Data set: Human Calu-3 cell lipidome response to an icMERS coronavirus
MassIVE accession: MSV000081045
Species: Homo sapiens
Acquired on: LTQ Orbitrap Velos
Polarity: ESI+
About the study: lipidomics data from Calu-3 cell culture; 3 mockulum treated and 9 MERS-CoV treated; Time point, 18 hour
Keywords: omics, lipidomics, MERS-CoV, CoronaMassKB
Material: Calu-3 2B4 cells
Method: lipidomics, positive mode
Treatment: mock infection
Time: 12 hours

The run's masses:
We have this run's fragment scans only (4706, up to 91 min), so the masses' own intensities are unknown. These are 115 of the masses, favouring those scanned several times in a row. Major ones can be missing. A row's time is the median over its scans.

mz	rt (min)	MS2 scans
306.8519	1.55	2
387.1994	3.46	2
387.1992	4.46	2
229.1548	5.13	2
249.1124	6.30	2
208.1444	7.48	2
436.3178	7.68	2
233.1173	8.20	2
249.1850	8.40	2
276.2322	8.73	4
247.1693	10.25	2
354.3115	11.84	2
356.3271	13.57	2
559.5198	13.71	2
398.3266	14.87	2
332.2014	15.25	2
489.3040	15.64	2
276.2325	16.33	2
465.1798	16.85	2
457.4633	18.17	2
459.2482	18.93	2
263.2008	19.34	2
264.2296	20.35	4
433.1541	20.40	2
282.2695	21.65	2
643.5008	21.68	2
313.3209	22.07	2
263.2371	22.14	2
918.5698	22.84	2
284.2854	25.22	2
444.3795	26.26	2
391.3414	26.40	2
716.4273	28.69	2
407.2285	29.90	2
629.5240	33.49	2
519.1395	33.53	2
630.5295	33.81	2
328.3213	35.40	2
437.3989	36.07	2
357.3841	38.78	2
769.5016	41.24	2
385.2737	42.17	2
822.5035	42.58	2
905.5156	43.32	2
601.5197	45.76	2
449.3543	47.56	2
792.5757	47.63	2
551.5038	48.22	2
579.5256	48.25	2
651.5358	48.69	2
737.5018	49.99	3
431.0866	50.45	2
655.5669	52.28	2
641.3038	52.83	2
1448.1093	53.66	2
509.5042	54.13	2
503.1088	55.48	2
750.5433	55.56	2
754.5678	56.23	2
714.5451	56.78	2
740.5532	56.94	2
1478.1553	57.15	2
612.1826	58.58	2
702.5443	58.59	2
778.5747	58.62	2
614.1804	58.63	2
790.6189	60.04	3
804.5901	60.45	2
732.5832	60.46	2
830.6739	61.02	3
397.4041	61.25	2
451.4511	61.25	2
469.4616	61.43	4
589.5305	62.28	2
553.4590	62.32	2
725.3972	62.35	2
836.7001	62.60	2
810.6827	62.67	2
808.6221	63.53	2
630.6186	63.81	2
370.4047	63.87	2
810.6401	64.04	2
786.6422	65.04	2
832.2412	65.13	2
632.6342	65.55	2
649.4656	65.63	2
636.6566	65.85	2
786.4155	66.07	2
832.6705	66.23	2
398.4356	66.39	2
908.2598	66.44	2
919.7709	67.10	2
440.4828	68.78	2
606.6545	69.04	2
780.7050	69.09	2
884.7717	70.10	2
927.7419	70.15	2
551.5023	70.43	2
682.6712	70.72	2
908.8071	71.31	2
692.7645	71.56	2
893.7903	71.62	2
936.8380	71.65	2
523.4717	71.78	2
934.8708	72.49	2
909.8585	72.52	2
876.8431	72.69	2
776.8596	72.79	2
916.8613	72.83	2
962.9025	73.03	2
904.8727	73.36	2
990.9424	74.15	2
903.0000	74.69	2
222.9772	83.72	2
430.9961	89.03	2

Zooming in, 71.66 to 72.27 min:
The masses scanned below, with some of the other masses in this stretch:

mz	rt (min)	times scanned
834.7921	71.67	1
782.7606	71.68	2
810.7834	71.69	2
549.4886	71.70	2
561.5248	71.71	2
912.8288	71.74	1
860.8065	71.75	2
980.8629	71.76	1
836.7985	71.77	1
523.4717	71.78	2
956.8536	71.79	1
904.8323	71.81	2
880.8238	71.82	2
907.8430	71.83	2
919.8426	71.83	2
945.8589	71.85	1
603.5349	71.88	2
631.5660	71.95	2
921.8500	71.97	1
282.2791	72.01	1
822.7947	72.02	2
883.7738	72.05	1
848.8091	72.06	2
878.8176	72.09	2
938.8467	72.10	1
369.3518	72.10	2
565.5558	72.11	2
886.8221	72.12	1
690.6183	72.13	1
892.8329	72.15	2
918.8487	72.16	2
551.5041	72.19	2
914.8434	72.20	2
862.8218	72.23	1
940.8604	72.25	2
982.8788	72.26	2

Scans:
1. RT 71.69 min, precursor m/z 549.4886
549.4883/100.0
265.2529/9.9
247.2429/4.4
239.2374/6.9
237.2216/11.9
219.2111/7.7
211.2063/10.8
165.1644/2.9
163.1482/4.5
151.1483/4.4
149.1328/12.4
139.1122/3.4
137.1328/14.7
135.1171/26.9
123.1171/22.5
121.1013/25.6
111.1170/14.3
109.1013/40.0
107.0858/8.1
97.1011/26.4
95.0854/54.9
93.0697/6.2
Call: Ion formula C35H65O4+; adduct and structure open. Confidence 0.99. Class: Glycerolipids.
Assigned peaks:
  549.4883 precursor
  265.2529 C18H33O+
  247.2429 C18H31+
  239.2374 C16H31O+
  237.2216 C16H29O+
  219.2111 C16H27+
  211.2063 C14H27O+
  165.1644 C12H21+
  163.1482 C12H19+
  151.1483 C11H19+
  149.1328 C11H17+
  139.1122 C9H15O+
  137.1328 C10H17+
  135.1171 C10H15+
  123.1171 C9H15+
  121.1013 C9H13+
  111.1170 C8H15+
  109.1013 C8H13+
  107.0858 C8H11+
  97.1011 C7H13+
  95.0854 C7H11+
  93.0697 C7H9+

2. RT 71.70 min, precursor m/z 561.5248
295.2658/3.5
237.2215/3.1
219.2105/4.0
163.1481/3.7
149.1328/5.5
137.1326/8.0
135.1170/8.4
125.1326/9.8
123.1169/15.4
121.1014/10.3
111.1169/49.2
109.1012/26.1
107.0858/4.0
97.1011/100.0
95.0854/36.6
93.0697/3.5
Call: Formula only (level 4): ion C37H69O3+; adduct uncertain.
Assigned peaks:
  219.2105 C16H27+
  149.1328 C11H17+
  137.1326 C10H17+
  135.1170 C10H15+
  125.1326 C9H17+
  123.1169 C9H15+
  121.1014 C9H13+
  111.1169 C8H15+
  109.1012 C8H13+
  107.0858 C8H11+
  97.1011 C7H13+
  95.0854 C7H11+

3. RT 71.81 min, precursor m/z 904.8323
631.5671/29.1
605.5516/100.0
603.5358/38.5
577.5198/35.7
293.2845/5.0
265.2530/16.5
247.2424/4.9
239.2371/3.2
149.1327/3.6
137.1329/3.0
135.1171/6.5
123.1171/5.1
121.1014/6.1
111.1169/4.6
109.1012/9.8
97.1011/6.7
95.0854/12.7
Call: Lipid: TG 54:2 (C57H106O6, [M+NH4]+).
Assigned peaks:
  631.5671 C41H75O4+
  605.5516 C39H73O4+
  603.5358 C39H71O4+
  577.5198 C37H69O4+
  293.2845 C20H37O+
  265.2530 C18H33O+
  247.2424 C18H31+
  135.1171 C10H15+
  123.1171 C9H15+
  121.1014 C9H13+
  111.1169 C8H15+
  109.1012 C8H13+
  97.1011 C7H13+
  95.0854 C7H11+

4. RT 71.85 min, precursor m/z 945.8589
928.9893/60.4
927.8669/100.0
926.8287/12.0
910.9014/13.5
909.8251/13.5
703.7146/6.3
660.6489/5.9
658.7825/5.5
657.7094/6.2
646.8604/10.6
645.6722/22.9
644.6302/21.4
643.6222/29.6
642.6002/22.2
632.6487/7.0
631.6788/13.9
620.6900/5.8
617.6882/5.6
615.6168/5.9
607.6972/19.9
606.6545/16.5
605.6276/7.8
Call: Best ion formula, uncertain: C59H113N2O6+. This ion alone may not settle the call.

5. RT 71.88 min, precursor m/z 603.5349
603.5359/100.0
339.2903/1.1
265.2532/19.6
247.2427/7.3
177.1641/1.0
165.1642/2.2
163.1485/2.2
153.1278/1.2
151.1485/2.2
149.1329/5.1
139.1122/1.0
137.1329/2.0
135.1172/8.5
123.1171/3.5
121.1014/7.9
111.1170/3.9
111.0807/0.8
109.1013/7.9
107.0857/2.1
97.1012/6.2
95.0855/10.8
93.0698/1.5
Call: Likely formula C39H72O5 ([M+H-H2O]+, ion C39H71O4+). Confidence 0.96. Class: Glycerolipids.
Assigned peaks:
  603.5359 precursor
  339.2903 C21H39O3+
  265.2532 C18H33O+
  247.2427 C18H31+
  177.1641 C13H21+
  165.1642 C12H21+
  163.1485 C12H19+
  153.1278 C10H17O+
  151.1485 C11H19+
  149.1329 C11H17+
  139.1122 C9H15O+
  137.1329 C10H17+
  135.1172 C10H15+
  123.1171 C9H15+
  121.1014 C9H13+
  111.1170 C8H15+
  111.0807 C7H11O+
  109.1013 C8H13+
  107.0857 C8H11+
  97.1012 C7H13+
  95.0855 C7H11+
  93.0698 C7H9+

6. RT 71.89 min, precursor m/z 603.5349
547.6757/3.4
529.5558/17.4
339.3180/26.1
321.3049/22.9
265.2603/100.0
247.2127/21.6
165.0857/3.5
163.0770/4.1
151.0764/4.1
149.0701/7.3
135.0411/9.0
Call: Ion formula C39H71O4+; adduct and structure open. A better scan would help confirm this. Some main peaks are unassigned, so the spectrum may be mixed.

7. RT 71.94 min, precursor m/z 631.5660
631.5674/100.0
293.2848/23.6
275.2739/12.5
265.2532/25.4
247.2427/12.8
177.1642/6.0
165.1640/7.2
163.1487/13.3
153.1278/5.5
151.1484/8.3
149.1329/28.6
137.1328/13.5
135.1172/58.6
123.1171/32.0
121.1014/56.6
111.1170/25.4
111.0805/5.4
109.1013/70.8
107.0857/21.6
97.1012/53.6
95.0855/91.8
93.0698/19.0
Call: Best ion formula, uncertain: C41H75O4+.
Assigned peaks:
  631.5674 precursor
  293.2848 C20H37O+
  275.2739 C20H35+
  265.2532 C18H33O+
  247.2427 C18H31+
  177.1642 C13H21+
  165.1640 C12H21+
  163.1487 C12H19+
  153.1278 C10H17O+
  151.1484 C11H19+
  149.1329 C11H17+
  137.1328 C10H17+
  135.1172 C10H15+
  123.1171 C9H15+
  121.1014 C9H13+
  111.1170 C8H15+
  111.0805 C7H11O+
  109.1013 C8H13+
  107.0857 C8H11+
  97.1012 C7H13+
  95.0855 C7H11+
  93.0698 C7H9+

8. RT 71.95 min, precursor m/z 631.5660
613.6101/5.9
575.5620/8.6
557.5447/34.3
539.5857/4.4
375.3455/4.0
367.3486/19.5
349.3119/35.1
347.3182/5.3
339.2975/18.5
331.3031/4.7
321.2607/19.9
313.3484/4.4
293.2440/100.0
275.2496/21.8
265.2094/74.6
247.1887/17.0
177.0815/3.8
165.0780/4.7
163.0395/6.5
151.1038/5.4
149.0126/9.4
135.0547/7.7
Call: Ion formula C41H75O4+; adduct and structure open. A better scan would help confirm this.

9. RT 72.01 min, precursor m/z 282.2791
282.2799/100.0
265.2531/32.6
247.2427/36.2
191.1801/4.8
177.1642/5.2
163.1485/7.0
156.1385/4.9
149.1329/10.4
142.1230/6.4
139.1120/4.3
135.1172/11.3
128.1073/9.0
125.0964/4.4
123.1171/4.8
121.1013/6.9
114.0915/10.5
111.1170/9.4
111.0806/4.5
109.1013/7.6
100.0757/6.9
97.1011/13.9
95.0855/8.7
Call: Tentatively the lipid FA 18:1 amide (C18H35NO, [M+H]+). Confidence 0.61.
Assigned peaks:
  282.2799 precursor
  265.2531 C18H33O+
  247.2427 C18H31+
  156.1385 C9H18NO+
  149.1329 C11H17+
  142.1230 C8H16NO+
  139.1120 C9H15O+
  135.1172 C10H15+
  128.1073 C7H14NO+
  125.0964 C8H13O+
  123.1171 C9H15+
  121.1013 C9H13+
  114.0915 C6H12NO+
  111.1170 C8H15+
  111.0806 C7H11O+
  109.1013 C8H13+
  100.0757 C5H10NO+
  97.1011 C7H13+
  95.0855 C7H11+

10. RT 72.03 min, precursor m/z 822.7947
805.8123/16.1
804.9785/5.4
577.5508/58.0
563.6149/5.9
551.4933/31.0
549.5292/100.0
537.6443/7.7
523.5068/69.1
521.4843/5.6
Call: Best ion formula, uncertain: C52H104NO5+. A better scan would help confirm this.

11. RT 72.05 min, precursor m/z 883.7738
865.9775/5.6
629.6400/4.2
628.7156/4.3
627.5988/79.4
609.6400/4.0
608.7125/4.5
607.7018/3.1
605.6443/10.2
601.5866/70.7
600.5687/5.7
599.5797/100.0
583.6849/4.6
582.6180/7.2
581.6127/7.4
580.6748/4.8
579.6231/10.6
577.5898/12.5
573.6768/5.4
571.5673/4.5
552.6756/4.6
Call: Ion formula C55H104NaO6+; adduct and structure open. A better scan would help confirm this.

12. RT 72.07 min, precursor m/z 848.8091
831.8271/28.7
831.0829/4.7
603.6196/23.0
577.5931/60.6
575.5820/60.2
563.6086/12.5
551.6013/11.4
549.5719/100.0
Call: Best ion formula, uncertain: C54H106NO5+. A better scan would help confirm this.

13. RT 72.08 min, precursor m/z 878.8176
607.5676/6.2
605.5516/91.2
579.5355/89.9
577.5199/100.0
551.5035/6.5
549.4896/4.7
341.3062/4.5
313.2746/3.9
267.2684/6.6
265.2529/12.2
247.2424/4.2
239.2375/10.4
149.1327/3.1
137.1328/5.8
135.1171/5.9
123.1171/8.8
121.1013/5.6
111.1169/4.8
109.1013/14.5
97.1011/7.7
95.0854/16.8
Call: [M+NH4]+ of TG 52:1, C55H104O6 (rule-based lipid annotation).
Assigned peaks:
  607.5676 C39H75O4+
  605.5516 C39H73O4+
  579.5355 C37H71O4+
  577.5199 C37H69O4+
  551.5035 C35H67O4+
  549.4896 C35H65O4+
  341.3062 C21H41O3+
  267.2684 C18H35O+
  265.2529 C18H33O+
  247.2424 C18H31+
  239.2375 C16H31O+
  137.1328 C10H17+
  135.1171 C10H15+
  123.1171 C9H15+
  121.1013 C9H13+
  111.1169 C8H15+
  109.1013 C8H13+
  97.1011 C7H13+
  95.0854 C7H11+

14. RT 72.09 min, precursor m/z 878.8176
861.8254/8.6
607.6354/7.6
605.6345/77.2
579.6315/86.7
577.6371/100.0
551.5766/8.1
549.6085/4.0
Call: Best ion formula, uncertain: C55H108NO6+. A better scan would help confirm this.

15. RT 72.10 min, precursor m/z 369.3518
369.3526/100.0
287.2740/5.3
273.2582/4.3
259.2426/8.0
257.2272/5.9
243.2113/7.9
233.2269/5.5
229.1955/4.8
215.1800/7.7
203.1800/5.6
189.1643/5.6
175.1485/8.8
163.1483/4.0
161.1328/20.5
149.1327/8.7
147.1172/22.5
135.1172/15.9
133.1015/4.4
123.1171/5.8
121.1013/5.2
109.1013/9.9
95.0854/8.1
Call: Ion formula C27H45+; adduct and structure open. Confidence 1.00. Class: Steroids and steroid derivatives.
Assigned peaks:
  369.3526 precursor
  287.2740 C21H35+
  273.2582 C20H33+
  259.2426 C19H31+
  257.2272 C19H29+
  243.2113 C18H27+
  233.2269 C17H29+
  229.1955 C17H25+
  215.1800 C16H23+
  203.1800 C15H23+
  189.1643 C14H21+
  175.1485 C13H19+
  163.1483 C12H19+
  161.1328 C12H17+
  149.1327 C11H17+
  147.1172 C11H15+
  135.1172 C10H15+
  133.1015 C10H13+
  123.1171 C9H15+
  121.1013 C9H13+
  109.1013 C8H13+
  95.0854 C7H11+

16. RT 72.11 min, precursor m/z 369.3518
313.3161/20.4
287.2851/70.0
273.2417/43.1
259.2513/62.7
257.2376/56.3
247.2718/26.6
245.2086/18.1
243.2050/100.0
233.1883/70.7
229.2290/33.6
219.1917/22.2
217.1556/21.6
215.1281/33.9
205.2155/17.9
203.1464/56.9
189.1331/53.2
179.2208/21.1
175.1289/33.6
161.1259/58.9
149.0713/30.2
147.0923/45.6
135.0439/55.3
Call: Ion formula C27H45+; adduct and structure open. A better scan would help confirm this. Some main peaks are unassigned, so the spectrum may be mixed.

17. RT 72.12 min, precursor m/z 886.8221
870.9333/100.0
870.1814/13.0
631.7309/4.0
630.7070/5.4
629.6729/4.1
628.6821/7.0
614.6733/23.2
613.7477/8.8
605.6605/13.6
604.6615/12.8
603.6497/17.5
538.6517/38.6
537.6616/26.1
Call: Best ion formula, uncertain: C57H108NO5+. A better scan would help confirm this.

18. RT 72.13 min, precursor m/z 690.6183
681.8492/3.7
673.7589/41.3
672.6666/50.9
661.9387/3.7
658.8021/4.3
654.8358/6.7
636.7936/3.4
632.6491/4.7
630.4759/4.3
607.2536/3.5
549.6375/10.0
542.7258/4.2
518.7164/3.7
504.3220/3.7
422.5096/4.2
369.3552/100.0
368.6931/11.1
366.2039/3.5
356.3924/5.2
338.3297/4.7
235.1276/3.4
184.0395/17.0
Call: Best ion formula, uncertain: C47H80NO2+.

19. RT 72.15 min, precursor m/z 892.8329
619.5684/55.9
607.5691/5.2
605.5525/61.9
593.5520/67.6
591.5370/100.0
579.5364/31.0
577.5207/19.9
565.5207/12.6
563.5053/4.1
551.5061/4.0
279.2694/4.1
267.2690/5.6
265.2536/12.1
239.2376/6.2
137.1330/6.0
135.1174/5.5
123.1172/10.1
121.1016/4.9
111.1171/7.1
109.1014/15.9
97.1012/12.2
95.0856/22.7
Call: Level 3: TG 53:1 | C56H106O6 | [M+NH4]+. Only the total of carbons and double bonds is known.
Assigned peaks:
  619.5684 C40H75O4+
  607.5691 C39H75O4+
  605.5525 C39H73O4+
  593.5520 C38H73O4+
  591.5370 C38H71O4+
  579.5364 C37H71O4+
  577.5207 C37H69O4+
  565.5207 C36H69O4+
  563.5053 C36H67O4+
  551.5061 C35H67O4+
  279.2694 C19H35O+
  267.2690 C18H35O+
  265.2536 C18H33O+
  239.2376 C16H31O+
  137.1330 C10H17+
  135.1174 C10H15+
  123.1172 C9H15+
  121.1016 C9H13+
  111.1171 C8H15+
  109.1014 C8H13+
  97.1012 C7H13+
  95.0856 C7H11+

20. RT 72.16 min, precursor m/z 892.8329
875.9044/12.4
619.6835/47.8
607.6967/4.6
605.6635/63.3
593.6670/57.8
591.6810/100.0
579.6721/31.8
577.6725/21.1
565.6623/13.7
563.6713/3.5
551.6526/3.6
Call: Best ion formula, uncertain: C56H110NO6+. A better scan would help confirm this.

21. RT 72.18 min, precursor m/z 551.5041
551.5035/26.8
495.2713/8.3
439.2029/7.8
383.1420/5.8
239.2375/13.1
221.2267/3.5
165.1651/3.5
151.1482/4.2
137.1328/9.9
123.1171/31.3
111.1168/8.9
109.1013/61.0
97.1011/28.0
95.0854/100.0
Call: Ion formula C35H67O4+; adduct and structure open. Confidence 1.00. Class: Glycerolipids.
Assigned peaks:
  551.5035 precursor
  239.2375 C16H31O+
  151.1482 C11H19+
  137.1328 C10H17+
  123.1171 C9H15+
  111.1168 C8H15+
  109.1013 C8H13+
  97.1011 C7H13+
  95.0854 C7H11+

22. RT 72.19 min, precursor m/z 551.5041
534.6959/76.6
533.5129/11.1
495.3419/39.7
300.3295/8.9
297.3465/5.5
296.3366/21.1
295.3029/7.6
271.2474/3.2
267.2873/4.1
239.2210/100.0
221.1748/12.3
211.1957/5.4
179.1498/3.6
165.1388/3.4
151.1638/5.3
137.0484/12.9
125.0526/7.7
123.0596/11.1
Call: Ion formula C35H67O4+; adduct and structure open. A better scan would help confirm this.

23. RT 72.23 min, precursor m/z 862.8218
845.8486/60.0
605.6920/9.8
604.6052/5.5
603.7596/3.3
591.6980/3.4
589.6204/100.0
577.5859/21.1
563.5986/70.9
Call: Best ion formula, uncertain: C55H108NO5+. A better scan would help confirm this.

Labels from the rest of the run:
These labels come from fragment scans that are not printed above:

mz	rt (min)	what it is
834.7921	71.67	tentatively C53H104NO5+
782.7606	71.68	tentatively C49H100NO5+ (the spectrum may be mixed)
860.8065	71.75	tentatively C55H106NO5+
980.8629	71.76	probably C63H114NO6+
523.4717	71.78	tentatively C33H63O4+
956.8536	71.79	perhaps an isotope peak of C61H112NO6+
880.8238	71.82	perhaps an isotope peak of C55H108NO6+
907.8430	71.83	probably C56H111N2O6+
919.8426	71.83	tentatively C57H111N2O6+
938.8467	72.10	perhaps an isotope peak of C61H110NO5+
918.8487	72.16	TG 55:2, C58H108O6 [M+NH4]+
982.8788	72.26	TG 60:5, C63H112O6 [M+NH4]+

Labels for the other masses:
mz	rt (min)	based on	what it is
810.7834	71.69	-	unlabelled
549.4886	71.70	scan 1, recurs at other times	C35H65O4+ (perhaps background, or a peak's tail)
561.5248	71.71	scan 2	C37H69O3+
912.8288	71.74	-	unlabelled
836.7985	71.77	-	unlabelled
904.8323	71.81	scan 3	TG 54:2, C57H106O6 [M+NH4]+
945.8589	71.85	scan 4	tentatively C59H113N2O6+
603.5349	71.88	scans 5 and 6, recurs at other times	probably C39H72O5 [M+H-H2O]+ (perhaps background, or a peak's tail)
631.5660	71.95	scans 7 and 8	tentatively C41H75O4+
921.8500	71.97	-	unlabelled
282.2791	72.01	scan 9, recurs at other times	tentatively FA 18:1 amide, C18H35NO [M+H]+, usually a lab contaminant (perhaps background, or a peak's tail)
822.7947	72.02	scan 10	tentatively C52H104NO5+
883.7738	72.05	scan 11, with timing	probably [M+Na]+ of the molecule that gives 878.8176 (TG 52:1)
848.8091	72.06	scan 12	tentatively C54H106NO5+
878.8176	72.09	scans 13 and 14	TG 52:1, C55H104O6 [M+NH4]+
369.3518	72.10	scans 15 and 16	C27H45+
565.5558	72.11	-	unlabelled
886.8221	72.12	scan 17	tentatively C57H108NO5+
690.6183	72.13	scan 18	tentatively C47H80NO2+
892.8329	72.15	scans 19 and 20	TG 53:1, C56H106O6 [M+NH4]+
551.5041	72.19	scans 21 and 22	C35H67O4+
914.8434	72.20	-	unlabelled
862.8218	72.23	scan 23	tentatively C55H108NO5+
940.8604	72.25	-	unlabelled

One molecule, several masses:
- At 72.09 min, 2 masses probably come from one molecule, TG 52:1 (C55H104O6): 878.8176 [M+NH4]+ and 883.7738 [M+Na]+.